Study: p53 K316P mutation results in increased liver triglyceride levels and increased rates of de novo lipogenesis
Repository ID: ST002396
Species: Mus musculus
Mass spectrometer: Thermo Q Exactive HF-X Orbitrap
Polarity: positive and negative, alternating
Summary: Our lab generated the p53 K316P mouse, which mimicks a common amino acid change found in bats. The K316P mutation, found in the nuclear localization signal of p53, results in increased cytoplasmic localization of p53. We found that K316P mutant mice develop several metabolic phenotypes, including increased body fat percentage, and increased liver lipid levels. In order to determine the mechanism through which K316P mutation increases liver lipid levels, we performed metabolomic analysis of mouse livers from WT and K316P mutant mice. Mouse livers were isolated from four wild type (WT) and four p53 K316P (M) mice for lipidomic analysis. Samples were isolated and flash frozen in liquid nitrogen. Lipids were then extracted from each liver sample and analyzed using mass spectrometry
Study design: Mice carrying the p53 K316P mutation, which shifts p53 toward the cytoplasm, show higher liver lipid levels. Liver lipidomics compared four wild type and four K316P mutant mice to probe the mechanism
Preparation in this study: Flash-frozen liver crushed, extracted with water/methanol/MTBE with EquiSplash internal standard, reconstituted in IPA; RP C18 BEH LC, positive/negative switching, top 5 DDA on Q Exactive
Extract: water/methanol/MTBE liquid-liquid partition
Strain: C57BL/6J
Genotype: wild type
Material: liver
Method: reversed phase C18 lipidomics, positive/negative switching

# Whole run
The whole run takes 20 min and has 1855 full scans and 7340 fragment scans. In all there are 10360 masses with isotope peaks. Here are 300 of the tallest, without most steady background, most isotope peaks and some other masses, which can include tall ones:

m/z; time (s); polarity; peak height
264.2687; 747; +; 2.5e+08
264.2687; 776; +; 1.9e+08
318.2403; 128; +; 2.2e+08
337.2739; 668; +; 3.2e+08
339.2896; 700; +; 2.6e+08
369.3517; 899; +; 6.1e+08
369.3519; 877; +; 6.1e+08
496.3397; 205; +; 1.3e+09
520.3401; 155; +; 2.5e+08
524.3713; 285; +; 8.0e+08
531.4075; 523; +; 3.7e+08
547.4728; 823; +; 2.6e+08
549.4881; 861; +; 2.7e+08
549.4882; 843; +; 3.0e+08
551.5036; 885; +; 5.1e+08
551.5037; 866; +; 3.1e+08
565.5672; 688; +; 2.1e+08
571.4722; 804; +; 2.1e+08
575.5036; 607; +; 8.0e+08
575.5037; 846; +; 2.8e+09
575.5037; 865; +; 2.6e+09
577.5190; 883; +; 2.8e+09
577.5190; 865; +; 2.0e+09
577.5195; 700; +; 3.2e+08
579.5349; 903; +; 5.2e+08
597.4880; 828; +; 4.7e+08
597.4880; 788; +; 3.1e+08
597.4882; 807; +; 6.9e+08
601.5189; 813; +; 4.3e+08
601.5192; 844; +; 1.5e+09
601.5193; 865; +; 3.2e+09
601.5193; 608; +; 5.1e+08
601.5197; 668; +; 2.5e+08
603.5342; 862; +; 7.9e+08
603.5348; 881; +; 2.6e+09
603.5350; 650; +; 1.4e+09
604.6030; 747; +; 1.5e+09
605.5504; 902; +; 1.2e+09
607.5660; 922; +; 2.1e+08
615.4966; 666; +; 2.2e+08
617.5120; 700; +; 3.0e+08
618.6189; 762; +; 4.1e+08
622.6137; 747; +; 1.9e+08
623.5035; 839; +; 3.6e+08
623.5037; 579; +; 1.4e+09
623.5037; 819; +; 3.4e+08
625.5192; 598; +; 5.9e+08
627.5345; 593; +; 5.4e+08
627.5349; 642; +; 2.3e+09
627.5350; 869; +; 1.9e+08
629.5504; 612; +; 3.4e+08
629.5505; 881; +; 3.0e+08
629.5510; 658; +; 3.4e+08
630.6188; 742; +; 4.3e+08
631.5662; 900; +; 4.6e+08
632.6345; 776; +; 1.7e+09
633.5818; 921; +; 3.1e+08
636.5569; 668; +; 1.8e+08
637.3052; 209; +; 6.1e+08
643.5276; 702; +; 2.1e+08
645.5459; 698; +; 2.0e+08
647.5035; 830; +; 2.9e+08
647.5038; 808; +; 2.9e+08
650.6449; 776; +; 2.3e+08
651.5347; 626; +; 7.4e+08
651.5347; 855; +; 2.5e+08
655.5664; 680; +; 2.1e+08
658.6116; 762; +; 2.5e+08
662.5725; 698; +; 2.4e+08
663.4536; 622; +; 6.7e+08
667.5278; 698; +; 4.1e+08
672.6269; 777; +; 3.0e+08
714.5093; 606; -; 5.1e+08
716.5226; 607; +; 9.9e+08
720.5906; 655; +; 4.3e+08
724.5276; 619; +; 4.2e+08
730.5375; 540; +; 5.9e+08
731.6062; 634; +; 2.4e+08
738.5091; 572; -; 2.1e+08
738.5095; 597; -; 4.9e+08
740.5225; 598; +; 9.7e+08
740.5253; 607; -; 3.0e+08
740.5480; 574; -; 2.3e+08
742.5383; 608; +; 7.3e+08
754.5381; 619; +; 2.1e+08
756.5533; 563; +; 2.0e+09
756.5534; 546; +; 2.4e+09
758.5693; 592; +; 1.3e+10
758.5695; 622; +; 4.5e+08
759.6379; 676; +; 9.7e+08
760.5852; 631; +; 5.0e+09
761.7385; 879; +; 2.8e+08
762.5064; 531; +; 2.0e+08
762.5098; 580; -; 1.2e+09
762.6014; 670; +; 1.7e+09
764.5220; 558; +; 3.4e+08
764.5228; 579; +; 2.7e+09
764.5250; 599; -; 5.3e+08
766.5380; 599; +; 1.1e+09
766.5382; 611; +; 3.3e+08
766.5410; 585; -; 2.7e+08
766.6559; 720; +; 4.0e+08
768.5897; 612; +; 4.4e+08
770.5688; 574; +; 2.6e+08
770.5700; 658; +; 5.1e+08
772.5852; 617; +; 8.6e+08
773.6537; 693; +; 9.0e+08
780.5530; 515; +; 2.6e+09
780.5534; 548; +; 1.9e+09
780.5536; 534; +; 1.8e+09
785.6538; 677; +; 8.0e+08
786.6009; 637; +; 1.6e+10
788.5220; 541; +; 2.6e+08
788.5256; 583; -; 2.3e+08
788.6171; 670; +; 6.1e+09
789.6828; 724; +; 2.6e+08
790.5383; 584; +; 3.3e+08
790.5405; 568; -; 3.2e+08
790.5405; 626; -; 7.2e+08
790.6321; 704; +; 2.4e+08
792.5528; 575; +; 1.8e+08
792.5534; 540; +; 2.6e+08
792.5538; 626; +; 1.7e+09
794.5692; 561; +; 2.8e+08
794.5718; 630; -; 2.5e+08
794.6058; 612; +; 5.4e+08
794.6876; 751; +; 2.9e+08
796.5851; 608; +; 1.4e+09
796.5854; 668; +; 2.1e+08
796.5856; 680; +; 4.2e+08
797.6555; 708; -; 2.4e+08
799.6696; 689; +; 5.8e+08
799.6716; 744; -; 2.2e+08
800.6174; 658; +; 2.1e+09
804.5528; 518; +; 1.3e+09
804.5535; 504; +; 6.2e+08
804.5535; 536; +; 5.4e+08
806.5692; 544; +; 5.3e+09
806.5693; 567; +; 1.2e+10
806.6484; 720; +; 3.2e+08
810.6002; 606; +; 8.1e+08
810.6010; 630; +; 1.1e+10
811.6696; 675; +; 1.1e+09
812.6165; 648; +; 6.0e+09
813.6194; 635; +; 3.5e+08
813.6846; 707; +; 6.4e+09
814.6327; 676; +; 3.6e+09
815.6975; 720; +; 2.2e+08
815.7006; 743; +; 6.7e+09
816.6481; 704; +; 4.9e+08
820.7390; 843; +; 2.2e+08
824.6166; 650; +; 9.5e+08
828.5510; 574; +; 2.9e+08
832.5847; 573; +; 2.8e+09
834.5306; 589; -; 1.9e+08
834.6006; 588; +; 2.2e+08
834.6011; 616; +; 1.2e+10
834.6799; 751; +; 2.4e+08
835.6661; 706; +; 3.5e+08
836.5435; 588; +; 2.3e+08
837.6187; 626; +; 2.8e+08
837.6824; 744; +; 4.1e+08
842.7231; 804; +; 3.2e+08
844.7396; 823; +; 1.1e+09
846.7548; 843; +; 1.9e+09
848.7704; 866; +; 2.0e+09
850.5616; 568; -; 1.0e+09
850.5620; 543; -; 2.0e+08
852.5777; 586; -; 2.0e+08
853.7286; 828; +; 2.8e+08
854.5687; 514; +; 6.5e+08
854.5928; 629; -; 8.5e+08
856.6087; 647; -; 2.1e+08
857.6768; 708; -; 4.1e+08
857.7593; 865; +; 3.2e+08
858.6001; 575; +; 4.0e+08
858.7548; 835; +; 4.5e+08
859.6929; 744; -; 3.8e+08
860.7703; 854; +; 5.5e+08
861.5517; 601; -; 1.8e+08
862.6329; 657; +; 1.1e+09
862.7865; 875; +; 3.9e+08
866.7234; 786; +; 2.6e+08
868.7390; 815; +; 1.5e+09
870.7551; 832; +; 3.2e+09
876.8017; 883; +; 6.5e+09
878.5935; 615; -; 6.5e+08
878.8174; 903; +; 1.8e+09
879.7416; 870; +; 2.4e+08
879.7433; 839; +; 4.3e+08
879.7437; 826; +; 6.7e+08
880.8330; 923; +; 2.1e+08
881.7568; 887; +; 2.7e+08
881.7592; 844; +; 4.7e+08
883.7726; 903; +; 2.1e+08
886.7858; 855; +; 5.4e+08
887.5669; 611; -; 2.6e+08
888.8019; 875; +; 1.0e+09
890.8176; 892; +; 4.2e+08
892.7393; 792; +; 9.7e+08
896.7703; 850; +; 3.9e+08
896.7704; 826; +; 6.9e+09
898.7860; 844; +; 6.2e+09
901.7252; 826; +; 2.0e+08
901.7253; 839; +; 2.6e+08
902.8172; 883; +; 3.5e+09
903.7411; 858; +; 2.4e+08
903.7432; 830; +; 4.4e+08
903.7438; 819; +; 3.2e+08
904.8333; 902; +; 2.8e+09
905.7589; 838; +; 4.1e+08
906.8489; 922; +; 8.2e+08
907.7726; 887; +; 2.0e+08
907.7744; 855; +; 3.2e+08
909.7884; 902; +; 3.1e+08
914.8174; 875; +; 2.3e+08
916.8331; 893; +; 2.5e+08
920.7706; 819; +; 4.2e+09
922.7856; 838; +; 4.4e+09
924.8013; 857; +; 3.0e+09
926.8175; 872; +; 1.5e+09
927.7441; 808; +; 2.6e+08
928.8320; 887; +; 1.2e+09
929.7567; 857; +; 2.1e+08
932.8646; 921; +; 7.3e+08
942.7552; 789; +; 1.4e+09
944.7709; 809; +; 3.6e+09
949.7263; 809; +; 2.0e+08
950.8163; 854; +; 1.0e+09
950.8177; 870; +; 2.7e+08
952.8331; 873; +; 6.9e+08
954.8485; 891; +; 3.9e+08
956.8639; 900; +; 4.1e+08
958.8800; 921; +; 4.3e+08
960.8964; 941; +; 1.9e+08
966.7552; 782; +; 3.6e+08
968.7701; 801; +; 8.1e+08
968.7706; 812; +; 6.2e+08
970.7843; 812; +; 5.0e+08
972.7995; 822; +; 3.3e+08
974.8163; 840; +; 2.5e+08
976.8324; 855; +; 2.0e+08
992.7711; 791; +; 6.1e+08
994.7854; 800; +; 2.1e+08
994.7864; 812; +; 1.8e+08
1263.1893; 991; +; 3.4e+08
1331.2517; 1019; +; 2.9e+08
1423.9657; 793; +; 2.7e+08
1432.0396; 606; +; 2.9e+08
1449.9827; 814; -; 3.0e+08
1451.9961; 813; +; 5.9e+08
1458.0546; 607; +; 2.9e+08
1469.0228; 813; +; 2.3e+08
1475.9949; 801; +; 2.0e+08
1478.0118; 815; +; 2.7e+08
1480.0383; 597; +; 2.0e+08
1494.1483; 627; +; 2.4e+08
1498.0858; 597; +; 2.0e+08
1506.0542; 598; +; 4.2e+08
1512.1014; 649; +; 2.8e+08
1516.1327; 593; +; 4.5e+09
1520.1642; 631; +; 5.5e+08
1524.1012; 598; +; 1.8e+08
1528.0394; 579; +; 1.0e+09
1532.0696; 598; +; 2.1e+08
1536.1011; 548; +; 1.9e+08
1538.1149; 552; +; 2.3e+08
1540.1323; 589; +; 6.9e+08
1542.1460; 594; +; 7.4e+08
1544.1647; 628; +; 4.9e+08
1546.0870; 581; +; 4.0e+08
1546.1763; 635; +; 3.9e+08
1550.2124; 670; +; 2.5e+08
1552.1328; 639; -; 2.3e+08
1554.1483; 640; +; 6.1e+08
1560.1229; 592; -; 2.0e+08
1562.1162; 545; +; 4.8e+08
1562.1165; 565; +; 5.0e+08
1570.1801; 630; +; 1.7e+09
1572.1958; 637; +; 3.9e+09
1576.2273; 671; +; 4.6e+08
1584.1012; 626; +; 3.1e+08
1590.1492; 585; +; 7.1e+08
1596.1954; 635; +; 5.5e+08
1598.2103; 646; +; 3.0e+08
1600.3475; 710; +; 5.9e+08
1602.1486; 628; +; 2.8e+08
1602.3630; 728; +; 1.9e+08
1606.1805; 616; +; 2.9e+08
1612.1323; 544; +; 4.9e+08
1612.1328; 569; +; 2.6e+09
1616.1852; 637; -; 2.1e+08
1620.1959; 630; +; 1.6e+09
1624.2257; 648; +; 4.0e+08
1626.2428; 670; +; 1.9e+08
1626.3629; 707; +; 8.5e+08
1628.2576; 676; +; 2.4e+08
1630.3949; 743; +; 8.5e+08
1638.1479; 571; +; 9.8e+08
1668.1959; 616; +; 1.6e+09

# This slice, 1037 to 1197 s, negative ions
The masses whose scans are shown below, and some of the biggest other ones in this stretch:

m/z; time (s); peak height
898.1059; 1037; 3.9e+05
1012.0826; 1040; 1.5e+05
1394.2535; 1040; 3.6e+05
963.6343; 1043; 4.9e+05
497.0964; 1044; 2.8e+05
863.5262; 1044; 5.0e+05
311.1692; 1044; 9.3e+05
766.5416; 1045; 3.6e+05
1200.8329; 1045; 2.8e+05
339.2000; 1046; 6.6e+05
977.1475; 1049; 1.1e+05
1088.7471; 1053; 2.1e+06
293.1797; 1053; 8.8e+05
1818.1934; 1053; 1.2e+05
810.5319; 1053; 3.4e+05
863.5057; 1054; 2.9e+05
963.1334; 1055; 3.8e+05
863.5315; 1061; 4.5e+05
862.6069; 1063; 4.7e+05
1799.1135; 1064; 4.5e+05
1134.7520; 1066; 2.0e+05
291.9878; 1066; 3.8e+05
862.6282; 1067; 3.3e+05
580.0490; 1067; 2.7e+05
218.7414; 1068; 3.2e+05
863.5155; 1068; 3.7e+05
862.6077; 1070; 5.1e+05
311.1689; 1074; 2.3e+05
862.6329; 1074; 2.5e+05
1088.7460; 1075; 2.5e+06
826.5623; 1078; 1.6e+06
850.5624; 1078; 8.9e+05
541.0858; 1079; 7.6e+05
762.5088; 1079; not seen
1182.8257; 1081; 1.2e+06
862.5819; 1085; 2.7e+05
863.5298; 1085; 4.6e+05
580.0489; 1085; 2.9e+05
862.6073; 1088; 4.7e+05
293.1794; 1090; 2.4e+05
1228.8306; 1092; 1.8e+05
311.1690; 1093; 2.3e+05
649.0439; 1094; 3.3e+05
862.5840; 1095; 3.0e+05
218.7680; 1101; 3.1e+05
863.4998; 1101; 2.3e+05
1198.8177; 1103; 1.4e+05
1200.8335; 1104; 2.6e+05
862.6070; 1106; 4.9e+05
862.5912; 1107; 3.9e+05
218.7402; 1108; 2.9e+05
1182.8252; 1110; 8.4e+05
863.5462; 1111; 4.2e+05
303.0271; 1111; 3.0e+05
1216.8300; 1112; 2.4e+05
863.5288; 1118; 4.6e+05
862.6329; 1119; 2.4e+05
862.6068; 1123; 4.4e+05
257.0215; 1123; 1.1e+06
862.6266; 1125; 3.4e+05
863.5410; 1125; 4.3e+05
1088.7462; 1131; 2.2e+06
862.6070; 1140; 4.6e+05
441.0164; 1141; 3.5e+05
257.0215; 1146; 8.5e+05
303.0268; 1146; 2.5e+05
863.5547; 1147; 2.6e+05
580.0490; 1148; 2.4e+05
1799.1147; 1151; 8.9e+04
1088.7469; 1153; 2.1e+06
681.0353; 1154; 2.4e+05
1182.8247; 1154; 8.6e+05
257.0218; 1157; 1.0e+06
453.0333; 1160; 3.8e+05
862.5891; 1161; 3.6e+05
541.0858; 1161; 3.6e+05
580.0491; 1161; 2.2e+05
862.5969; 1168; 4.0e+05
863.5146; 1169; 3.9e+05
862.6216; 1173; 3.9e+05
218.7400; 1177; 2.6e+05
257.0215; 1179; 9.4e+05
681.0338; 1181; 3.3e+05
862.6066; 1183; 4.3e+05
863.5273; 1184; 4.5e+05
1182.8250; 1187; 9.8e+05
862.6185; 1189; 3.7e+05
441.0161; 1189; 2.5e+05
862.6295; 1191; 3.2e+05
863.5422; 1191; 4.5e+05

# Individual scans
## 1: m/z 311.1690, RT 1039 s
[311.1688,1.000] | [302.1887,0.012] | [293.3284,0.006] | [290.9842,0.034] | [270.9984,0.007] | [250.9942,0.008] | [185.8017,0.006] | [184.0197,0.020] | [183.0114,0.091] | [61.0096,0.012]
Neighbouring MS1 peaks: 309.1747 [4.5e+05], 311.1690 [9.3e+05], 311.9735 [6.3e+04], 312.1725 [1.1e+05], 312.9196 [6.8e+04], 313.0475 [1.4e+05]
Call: Ion formula C17H27O3S-; adduct and structure open.

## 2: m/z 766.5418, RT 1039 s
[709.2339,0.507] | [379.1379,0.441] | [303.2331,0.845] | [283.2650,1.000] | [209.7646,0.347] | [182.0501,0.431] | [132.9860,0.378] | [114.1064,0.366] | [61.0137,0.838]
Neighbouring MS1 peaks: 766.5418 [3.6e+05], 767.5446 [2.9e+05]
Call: C43H77NO8P-; most likely C43H78NO8P as [M-H]-. No structure assigned. A better scan would help confirm this.

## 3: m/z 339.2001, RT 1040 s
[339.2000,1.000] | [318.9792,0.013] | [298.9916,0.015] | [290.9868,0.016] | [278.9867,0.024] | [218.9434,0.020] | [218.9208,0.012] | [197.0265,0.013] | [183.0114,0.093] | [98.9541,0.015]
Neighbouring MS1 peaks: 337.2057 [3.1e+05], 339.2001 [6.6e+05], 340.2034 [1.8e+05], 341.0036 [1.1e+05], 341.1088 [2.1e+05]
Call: C19H31O3S-; most likely C19H32O3S as [M-H]-. No structure assigned.

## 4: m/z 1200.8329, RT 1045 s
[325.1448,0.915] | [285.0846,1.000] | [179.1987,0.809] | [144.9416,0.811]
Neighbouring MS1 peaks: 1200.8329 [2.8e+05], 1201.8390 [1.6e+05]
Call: [M-H]- of C62H111N11O12; a weak lead is CC=CCC(C)C(O)C1C(=O)NC(CC)C(=O)N(C)CC(=O)N(C)C(C(C)CC)C(=O)NC(C(C)C)C(=O)N(C)C(CC(C)C)C(=O)NC(C)C(=O)NC(C)C(=O)N(C)C(CC(C)C)C(=O)N(C)C(CC(C)C)C(=O)N(C)C(C(C)C)C(=O)N1C or something close to it.

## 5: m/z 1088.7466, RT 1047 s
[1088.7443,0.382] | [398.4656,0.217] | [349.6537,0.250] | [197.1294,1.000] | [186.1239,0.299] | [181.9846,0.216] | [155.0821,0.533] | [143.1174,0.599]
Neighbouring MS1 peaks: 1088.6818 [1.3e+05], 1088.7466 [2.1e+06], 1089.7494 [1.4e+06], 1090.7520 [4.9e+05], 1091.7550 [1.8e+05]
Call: Ion formula probably C55H98N11O11-. A better scan would help confirm this.
Possible structures for C55H99N11O11 [M-H]- (probability): CCC1NC(=O)CN(C)C(=O)C(C(C)C)N(C)C(=O)C(CC(C)C)N(C)C(=O)C(CC(C)C)N(C)C(=O)C(C)NC(=O)C(C)NC(=O)C(CC(C)C)N(C)C(=O)C(C(C)C)NC(=O)C(CC(C)C)N(C)C(=O)CN(C)C1=O 0.18 | something else 0.82

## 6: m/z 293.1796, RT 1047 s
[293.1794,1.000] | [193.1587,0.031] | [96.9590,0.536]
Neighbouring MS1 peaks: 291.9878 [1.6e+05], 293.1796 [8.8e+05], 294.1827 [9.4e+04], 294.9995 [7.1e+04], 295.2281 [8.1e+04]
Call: C14H29O4S-; most likely C14H30O4S as [M-H]-. No structure assigned.

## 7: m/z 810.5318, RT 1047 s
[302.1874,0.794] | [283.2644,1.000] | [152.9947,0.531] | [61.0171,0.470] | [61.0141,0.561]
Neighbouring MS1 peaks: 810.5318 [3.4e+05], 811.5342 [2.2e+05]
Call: Ion formula probably C44H77NO10P-. A better scan would help confirm this.

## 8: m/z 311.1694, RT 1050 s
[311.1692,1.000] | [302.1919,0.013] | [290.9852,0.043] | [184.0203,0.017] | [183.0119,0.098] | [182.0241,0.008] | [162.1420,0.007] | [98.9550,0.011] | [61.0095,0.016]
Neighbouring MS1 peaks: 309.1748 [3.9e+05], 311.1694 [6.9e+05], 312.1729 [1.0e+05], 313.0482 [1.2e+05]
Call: C17H27O3S-; most likely C17H28O3S as [M-H]-. No structure assigned. Likely class: Benzene and substituted derivatives.
Possible structures for C17H28O3S [M-H]- (probability): C11-LAS, CCCCCCC(CCCC)c1ccc(S(=O)(=O)O)cc1 0.07 | 4-undecan-2-ylbenzenesulfonic acid, CCCCCCCCCC(C)c1ccc(S(=O)(=O)O)cc1 0.06 | 4-undecan-3-ylbenzenesulfonic acid, CCCCCCCCC(CC)c1ccc(S(=O)(=O)O)cc1 0.06 | something else 0.81

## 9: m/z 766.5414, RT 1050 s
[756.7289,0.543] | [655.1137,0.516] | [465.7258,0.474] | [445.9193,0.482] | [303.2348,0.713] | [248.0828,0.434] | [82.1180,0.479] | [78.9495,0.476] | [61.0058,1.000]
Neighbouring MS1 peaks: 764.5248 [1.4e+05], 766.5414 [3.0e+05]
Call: Ion formula probably C43H77NO8P-. A better scan would help confirm this. Some main peaks are unassigned, so the spectrum may be mixed.

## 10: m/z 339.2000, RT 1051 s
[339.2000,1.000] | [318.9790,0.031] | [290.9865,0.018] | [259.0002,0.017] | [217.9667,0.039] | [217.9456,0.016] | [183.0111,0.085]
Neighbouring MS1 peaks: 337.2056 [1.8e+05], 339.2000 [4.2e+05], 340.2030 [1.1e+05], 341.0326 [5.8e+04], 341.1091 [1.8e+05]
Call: Ion formula probably C19H31O3S-. A better scan would help confirm this.

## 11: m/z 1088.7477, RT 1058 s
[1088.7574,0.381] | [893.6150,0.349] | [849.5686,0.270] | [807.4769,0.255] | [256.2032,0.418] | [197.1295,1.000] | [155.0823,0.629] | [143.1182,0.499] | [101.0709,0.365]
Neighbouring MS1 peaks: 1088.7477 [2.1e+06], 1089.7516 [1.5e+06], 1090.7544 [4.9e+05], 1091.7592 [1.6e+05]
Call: Ion formula probably C55H98N11O11-. A better scan would help confirm this.
Possible structures for C55H99N11O11 [M-H]- (probability): CCC1NC(=O)CN(C)C(=O)C(C(C)C)N(C)C(=O)C(CC(C)C)N(C)C(=O)C(CC(C)C)N(C)C(=O)C(C)NC(=O)C(C)NC(=O)C(CC(C)C)N(C)C(=O)C(C(C)C)NC(=O)C(CC(C)C)N(C)C(=O)CN(C)C1=O 0.18 | something else 0.82

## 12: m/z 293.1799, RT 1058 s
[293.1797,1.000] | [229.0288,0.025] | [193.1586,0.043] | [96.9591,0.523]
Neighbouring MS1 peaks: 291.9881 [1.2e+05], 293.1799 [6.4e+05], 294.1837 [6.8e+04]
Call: C14H29O4S-; most likely C14H30O4S as [M-H]-. No structure assigned.

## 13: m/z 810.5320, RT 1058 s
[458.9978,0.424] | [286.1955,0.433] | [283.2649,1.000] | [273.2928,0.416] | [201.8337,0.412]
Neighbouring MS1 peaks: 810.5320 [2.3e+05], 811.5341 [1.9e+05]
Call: Ion formula probably C44H77NO10P-. Likely class: Glycerophospholipids. A better scan would help confirm this.

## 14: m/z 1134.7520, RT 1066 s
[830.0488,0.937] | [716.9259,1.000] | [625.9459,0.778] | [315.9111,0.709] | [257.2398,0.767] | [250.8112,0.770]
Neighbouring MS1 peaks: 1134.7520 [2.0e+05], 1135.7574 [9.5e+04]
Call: Ion formula probably C56H100N11O13-. Another ion of the same compound would help confirm this. Some main peaks are unassigned, so the spectrum may be mixed.

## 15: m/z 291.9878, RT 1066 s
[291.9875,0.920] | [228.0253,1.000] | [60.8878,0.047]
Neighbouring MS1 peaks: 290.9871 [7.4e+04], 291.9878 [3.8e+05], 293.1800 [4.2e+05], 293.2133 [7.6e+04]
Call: C8H4F6NO2S-; most likely C8H5F6NO2S as [M-H]-. No structure assigned. A better scan would help confirm this.
Possible structures for C8H5F6NO2S [M-H]- (probability): 3,5-bis(trifluoromethyl)benzenesulfonamide, NS(=O)(=O)c1cc(C(F)(F)F)cc(C(F)(F)F)c1 0.08 | 1-(sulfinoamino)-3,5-bis(trifluoromethyl)benzene, O=S(O)Nc1cc(C(F)(F)F)cc(C(F)(F)F)c1 0.04 | something else 0.88

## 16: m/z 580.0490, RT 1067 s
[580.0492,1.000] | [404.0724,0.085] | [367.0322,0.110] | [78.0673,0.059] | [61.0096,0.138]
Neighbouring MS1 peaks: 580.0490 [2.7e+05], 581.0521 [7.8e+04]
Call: Likely inorganic or metal-containing ion. A better scan would help confirm this.

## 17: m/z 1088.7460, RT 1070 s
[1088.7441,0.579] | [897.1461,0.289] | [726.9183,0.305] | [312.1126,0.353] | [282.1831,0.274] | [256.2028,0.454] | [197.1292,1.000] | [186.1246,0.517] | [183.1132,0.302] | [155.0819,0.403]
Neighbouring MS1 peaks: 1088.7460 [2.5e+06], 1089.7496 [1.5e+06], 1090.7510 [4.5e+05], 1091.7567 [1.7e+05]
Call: Ion formula probably C55H98N11O11-. A better scan would help confirm this.

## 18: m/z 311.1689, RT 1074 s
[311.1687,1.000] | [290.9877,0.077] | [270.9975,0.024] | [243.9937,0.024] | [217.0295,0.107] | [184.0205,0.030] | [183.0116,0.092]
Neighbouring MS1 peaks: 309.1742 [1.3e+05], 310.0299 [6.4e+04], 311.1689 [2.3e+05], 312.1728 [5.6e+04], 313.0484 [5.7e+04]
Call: C17H27O3S-; most likely C17H28O3S as [M-H]-. No structure assigned.

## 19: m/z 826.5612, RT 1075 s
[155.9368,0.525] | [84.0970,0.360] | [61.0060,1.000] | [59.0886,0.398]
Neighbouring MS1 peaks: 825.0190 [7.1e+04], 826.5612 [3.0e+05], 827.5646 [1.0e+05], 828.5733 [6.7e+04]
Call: Ion formula probably C45H81NO10P-. Some main peaks are unassigned, so the spectrum may be mixed.

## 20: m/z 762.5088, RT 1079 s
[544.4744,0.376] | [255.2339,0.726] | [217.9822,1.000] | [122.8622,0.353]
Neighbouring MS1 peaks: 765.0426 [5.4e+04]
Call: Ion formula probably C43H73NO8P-. Some main peaks are unassigned, so the spectrum may be mixed.

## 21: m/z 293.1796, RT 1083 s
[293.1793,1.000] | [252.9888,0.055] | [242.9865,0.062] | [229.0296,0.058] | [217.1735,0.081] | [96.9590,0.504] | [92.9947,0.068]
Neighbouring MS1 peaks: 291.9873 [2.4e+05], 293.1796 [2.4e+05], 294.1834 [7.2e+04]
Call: Ion formula probably C14H29O4S-.

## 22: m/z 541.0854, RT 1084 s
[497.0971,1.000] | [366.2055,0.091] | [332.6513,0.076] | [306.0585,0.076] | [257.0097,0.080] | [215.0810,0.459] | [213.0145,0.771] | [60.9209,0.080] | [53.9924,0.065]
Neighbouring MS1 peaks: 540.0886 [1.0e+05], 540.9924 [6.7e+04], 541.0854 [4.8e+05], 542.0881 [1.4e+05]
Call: Precursor loses CO2 to 497.0971. Formula candidates: C30H16F3N2O3S-, score 0.27.

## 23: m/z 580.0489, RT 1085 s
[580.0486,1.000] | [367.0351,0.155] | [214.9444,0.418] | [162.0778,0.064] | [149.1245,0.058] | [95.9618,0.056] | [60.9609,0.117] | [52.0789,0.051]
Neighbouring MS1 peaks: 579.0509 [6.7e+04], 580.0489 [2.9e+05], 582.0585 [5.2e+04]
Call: Likely inorganic or metal-containing ion. A better scan would help confirm this.

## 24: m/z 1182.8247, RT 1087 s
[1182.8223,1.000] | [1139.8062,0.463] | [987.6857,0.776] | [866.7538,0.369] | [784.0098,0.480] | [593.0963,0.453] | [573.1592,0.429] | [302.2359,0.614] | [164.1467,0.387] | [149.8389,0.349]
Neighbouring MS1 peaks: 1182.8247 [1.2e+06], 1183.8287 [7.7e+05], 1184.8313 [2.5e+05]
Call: Ion formula probably C62H108N11O11-. Another ion of the same compound would help confirm this.

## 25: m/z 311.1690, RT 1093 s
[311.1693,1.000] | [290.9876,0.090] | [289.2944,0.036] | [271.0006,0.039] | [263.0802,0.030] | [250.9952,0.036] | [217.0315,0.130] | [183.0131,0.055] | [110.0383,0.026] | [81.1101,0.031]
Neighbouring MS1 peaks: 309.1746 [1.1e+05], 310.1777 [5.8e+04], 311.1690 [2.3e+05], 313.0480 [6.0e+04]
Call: Ion formula probably C17H27O3S-. The call may need more than this one scan.

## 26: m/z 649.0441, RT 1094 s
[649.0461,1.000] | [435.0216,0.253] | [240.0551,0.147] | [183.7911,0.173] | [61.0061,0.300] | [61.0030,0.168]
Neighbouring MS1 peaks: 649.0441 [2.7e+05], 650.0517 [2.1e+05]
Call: Likely inorganic or metal-containing ion. A better scan would help confirm this.

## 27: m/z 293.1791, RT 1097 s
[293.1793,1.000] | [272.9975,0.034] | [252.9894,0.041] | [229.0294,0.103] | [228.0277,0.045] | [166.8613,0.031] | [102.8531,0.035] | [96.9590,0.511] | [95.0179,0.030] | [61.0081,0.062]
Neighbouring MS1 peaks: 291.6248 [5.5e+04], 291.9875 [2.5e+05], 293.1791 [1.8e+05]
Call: C14H29O4S-; most likely C14H30O4S as [M-H]-. No structure assigned.

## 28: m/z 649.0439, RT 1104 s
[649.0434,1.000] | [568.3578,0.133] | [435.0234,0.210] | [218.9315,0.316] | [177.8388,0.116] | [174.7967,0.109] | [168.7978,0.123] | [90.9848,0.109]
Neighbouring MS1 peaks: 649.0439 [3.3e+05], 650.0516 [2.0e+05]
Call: Likely inorganic or metal-containing ion.

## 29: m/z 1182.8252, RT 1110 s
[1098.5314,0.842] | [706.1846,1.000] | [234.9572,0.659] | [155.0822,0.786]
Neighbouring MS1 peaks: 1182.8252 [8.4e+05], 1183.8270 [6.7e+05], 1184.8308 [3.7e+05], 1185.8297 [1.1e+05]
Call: Ion formula probably C62H108N11O11-. Another ion of the same compound would help confirm this. Some main peaks are unassigned, so the spectrum may be mixed.

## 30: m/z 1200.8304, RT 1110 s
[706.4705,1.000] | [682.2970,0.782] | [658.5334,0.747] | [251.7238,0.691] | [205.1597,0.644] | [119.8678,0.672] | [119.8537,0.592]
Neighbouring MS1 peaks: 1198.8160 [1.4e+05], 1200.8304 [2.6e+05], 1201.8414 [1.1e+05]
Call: Ion formula probably C62H110N11O12-. A better scan would help confirm this. Some main peaks are unassigned, so the spectrum may be mixed.

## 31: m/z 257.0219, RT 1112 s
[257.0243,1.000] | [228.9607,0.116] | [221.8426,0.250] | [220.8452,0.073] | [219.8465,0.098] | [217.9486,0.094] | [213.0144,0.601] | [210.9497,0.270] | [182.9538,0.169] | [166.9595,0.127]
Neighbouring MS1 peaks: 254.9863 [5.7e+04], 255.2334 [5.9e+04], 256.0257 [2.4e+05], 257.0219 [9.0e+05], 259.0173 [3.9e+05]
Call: Likely nickel adduct ion: NiC6H16N2O3Cl-.

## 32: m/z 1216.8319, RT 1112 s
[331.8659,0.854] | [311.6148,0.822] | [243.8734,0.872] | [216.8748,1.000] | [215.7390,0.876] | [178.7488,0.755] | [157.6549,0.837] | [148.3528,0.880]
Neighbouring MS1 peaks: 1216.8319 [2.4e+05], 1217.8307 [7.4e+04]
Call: Ion formula probably C62H110N11O13-. Some main peaks are unassigned, so the spectrum may be mixed.

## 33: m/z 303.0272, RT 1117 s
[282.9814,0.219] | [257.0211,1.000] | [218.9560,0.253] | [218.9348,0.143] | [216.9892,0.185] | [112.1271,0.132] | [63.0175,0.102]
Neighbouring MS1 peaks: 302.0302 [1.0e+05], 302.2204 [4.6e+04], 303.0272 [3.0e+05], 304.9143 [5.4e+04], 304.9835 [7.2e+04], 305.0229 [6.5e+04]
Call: Likely inorganic or metal-containing ion. A better scan would help confirm this.

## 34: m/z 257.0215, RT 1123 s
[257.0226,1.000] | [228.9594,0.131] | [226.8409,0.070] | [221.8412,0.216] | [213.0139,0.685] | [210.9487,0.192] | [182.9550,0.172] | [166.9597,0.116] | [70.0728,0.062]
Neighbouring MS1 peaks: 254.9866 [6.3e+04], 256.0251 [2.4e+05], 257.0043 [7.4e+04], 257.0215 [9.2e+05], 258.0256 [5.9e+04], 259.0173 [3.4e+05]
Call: Likely nickel adduct ion: NiC6H16N2O3Cl-.

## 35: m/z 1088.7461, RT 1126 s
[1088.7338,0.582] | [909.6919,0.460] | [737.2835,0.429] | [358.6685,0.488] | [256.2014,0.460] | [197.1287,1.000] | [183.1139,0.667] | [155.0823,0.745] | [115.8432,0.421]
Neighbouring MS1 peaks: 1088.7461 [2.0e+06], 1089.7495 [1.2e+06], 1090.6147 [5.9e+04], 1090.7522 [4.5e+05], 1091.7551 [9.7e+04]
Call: Ion formula probably C55H98N11O11-. A better scan would help confirm this.
Possible structures for C55H99N11O11 [M-H]- (probability): CCC1NC(=O)CN(C)C(=O)C(C(C)C)N(C)C(=O)C(CC(C)C)N(C)C(=O)C(CC(C)C)N(C)C(=O)C(C)NC(=O)C(C)NC(=O)C(CC(C)C)N(C)C(=O)C(C(C)C)NC(=O)C(CC(C)C)N(C)C(=O)CN(C)C1=O 0.10 | something else 0.90

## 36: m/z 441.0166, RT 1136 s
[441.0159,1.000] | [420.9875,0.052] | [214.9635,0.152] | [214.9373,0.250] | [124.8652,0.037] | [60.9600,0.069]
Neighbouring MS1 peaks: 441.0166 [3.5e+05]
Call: Likely inorganic or metal-containing ion.

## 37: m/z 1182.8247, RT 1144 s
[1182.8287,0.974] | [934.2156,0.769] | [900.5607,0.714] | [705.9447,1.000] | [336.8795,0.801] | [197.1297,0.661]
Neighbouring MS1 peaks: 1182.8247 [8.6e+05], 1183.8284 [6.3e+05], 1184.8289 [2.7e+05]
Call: Ion formula probably C62H108N11O11-. Another ion of the same compound would help confirm this. Some main peaks are unassigned, so the spectrum may be mixed.

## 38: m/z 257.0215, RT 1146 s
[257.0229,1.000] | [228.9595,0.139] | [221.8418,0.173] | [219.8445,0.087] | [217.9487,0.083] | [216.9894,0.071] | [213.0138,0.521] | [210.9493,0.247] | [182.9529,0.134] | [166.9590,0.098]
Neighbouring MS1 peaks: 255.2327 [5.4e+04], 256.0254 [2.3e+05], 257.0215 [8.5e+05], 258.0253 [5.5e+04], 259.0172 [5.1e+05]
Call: Likely nickel adduct ion: NiC6H16N2O3Cl-.

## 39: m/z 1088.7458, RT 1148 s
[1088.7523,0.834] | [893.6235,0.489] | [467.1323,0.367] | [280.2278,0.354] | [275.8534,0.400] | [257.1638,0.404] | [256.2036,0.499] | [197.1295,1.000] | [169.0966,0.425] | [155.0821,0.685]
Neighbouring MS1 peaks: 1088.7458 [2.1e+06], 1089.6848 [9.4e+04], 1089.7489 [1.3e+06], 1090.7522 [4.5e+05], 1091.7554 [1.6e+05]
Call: Assigned product ions: 256.2036 C13H26N3O2-, 197.1295 C10H17N2O2-. Ion formula probably C55H98N11O11-.
Possible structures for C55H99N11O11 [M-H]- (probability): CCC1NC(=O)CN(C)C(=O)C(C(C)C)N(C)C(=O)C(CC(C)C)N(C)C(=O)C(CC(C)C)N(C)C(=O)C(C)NC(=O)C(C)NC(=O)C(CC(C)C)N(C)C(=O)C(C(C)C)NC(=O)C(CC(C)C)N(C)C(=O)CN(C)C1=O 0.43 | something else 0.57

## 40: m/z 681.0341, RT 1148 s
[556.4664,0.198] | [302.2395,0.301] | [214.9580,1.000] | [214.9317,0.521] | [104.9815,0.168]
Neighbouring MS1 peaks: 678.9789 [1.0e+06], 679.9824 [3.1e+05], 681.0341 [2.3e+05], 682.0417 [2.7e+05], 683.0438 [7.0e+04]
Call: Likely inorganic or metal-containing ion.

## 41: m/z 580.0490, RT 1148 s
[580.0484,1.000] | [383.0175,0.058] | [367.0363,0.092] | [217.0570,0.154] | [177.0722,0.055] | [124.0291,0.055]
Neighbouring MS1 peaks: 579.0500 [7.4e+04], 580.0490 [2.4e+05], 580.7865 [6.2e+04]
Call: Likely inorganic or metal-containing ion. A better scan would help confirm this.

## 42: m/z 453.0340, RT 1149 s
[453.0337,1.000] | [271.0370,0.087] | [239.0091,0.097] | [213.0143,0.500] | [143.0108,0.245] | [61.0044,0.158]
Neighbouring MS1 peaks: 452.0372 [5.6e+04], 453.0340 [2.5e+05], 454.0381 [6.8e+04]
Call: Formula candidates: C17H14N2O11P-, score 0.10.

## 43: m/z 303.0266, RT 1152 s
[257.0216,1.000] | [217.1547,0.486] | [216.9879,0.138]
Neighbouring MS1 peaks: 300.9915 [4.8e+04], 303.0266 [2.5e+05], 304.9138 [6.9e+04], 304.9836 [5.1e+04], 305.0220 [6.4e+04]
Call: Likely inorganic or metal-containing ion. A better scan would help confirm this.

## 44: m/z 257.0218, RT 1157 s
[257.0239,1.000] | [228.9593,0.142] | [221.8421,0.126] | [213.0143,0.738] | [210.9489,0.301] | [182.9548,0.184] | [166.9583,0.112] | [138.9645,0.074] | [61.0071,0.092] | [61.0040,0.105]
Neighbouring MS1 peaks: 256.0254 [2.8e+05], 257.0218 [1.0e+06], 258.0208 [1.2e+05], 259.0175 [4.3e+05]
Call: Likely nickel adduct ion: NiC6H16N2O3Cl-.

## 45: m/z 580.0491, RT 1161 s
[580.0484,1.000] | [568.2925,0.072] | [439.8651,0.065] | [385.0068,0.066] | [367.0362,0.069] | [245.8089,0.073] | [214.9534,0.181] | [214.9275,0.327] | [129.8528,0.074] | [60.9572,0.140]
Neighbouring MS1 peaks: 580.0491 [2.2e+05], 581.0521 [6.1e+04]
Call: Likely inorganic or metal-containing ion.

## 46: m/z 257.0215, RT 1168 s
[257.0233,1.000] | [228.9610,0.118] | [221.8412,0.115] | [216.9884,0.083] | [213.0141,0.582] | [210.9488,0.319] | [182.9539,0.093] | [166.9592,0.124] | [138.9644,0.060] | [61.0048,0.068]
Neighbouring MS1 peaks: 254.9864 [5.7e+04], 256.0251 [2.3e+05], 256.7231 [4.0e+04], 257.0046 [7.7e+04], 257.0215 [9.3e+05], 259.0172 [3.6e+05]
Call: Likely nickel adduct ion: NiC6H16N2O3Cl-.

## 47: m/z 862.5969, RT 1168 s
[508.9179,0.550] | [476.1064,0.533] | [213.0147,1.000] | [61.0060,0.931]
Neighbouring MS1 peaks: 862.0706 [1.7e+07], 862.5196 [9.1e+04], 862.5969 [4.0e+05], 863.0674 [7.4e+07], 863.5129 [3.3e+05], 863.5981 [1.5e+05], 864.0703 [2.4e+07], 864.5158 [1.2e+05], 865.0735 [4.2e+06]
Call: Ion formula probably C49H85NO9P-. The spectrum may be mixed.

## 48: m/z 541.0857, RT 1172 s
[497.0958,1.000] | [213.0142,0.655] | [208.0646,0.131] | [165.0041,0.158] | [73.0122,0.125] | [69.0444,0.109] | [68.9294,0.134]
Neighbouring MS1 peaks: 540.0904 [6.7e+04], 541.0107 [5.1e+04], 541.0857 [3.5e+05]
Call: Formula candidates: C24H21N4O7S2-, score 0.09.

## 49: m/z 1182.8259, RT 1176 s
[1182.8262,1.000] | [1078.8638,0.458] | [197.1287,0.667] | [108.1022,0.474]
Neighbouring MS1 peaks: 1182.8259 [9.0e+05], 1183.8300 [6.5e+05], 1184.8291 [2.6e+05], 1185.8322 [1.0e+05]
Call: Ion formula probably C62H108N11O11-. Another ion of the same compound would help confirm this.

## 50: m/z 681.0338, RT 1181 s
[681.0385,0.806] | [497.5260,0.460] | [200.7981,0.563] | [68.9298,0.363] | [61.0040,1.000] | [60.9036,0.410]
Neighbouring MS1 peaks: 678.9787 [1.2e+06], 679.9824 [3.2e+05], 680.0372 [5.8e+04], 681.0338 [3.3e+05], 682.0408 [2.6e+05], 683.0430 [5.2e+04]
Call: Likely inorganic or metal-containing ion.

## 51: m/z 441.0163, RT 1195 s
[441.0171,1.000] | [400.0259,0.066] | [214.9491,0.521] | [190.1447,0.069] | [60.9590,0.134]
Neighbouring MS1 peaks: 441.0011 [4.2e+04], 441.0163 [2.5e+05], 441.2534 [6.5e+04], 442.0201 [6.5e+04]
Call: Likely inorganic or metal-containing ion.

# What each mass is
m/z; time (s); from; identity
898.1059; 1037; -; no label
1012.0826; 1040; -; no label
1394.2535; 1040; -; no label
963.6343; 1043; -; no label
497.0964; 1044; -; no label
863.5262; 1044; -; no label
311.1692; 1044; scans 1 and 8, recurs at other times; probably C17H28O3S [M-H]- (perhaps background, or a peak's tail)
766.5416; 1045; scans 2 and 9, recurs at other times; probably C43H78NO8P [M-H]- (perhaps background, or a peak's tail)
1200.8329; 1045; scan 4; tentatively CC=CCC(C)C(O)C1C(=O)NC(CC)C(=O)N(C)CC(=O)N(C)C(C(C)CC)C(=O)NC(C(C)C)C(=O)N(C)C(CC(C)C)C(=O)NC(C)C(=O)NC(C)C(=O)N(C)C(CC(C)C)C(=O)N(C)C(CC(C)C)C(=O)N(C)C(C(C)C)C(=O)N1C or an isomer, C62H111N11O12 [M-H]-
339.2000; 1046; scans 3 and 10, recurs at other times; probably C19H32O3S [M-H]- (perhaps background, or a peak's tail)
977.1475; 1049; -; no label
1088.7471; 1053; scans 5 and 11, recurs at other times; tentatively C55H98N11O11- (perhaps background, or a peak's tail)
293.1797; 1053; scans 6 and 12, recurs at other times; probably C14H30O4S [M-H]- (perhaps background, or a peak's tail)
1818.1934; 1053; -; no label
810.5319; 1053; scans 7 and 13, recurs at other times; tentatively C44H77NO10P- (perhaps background, or a peak's tail)
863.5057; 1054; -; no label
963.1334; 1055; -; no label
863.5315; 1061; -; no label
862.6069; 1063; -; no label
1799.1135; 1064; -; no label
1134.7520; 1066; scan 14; tentatively C56H100N11O13- (the spectrum may be mixed)
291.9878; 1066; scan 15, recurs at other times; probably C8H5F6NO2S [M-H]- (perhaps background, or a peak's tail)
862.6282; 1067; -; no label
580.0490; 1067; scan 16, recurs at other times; probably an inorganic or metal-containing ion (perhaps background, or a peak's tail)
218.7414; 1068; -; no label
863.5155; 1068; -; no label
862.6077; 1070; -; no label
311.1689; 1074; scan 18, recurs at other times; probably C17H28O3S [M-H]- (perhaps background, or a peak's tail)
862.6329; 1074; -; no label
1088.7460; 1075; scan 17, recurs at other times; tentatively C55H98N11O11- (perhaps background, or a peak's tail)
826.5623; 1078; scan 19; tentatively C45H81NO10P- (the spectrum may be mixed)
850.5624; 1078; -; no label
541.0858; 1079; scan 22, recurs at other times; no label (perhaps background, or a peak's tail)
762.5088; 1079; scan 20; tentatively C43H73NO8P- (the spectrum may be mixed) (not in the survey scan, so doubtful)
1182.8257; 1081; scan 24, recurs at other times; tentatively C62H108N11O11- (perhaps background, or a peak's tail)
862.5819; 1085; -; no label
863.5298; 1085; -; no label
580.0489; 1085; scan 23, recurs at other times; probably an inorganic or metal-containing ion (perhaps background, or a peak's tail)
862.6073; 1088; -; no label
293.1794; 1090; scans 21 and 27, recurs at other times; probably C14H30O4S [M-H]- (perhaps background, or a peak's tail)
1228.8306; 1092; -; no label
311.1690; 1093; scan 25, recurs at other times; tentatively C17H27O3S- (perhaps background, or a peak's tail)
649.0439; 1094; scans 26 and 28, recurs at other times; probably an inorganic or metal-containing ion (perhaps background, or a peak's tail)
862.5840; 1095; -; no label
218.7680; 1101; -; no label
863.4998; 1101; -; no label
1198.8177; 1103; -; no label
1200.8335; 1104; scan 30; tentatively C62H110N11O12- (the spectrum may be mixed)
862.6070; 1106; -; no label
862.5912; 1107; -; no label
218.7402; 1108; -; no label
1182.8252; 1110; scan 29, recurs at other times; tentatively C62H108N11O11- (the spectrum may be mixed) (perhaps background, or a peak's tail)
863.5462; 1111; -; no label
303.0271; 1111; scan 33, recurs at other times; probably an inorganic or metal-containing ion (perhaps background, or a peak's tail)
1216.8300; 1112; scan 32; tentatively C62H110N11O13- (the spectrum may be mixed)
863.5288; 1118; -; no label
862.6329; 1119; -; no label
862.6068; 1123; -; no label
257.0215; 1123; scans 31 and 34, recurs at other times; probably a nickel adduct ion (perhaps background, or a peak's tail)
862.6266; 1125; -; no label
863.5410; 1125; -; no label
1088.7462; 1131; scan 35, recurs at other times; tentatively C55H98N11O11- (perhaps background, or a peak's tail)
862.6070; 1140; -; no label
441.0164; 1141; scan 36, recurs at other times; probably an inorganic or metal-containing ion (perhaps background, or a peak's tail)
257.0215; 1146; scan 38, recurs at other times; probably a nickel adduct ion (perhaps background, or a peak's tail)
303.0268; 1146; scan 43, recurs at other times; probably an inorganic or metal-containing ion (perhaps background, or a peak's tail)
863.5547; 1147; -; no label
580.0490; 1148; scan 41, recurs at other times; probably an inorganic or metal-containing ion (perhaps background, or a peak's tail)
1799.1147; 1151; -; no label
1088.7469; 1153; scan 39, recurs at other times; tentatively C55H98N11O11- (perhaps background, or a peak's tail)
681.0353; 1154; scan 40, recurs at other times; probably an inorganic or metal-containing ion (perhaps background, or a peak's tail)
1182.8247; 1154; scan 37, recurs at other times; tentatively C62H108N11O11- (the spectrum may be mixed) (perhaps background, or a peak's tail)
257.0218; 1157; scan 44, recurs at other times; probably a nickel adduct ion (perhaps background, or a peak's tail)
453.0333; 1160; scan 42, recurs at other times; no label (perhaps background, or a peak's tail)
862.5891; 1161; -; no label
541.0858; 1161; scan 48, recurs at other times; no label (perhaps background, or a peak's tail)
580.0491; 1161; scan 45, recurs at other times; probably an inorganic or metal-containing ion (perhaps background, or a peak's tail)
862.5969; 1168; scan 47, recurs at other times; tentatively C49H85NO9P- (the spectrum may be mixed) (perhaps background, or a peak's tail)
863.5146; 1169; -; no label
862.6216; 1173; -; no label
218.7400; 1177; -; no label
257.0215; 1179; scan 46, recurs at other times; probably a nickel adduct ion (perhaps background, or a peak's tail)
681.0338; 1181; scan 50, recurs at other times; probably an inorganic or metal-containing ion (perhaps background, or a peak's tail)
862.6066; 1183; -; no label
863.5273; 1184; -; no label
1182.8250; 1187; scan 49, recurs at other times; tentatively C62H108N11O11- (perhaps background, or a peak's tail)
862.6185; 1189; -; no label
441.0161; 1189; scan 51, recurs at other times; probably an inorganic or metal-containing ion (perhaps background, or a peak's tail)
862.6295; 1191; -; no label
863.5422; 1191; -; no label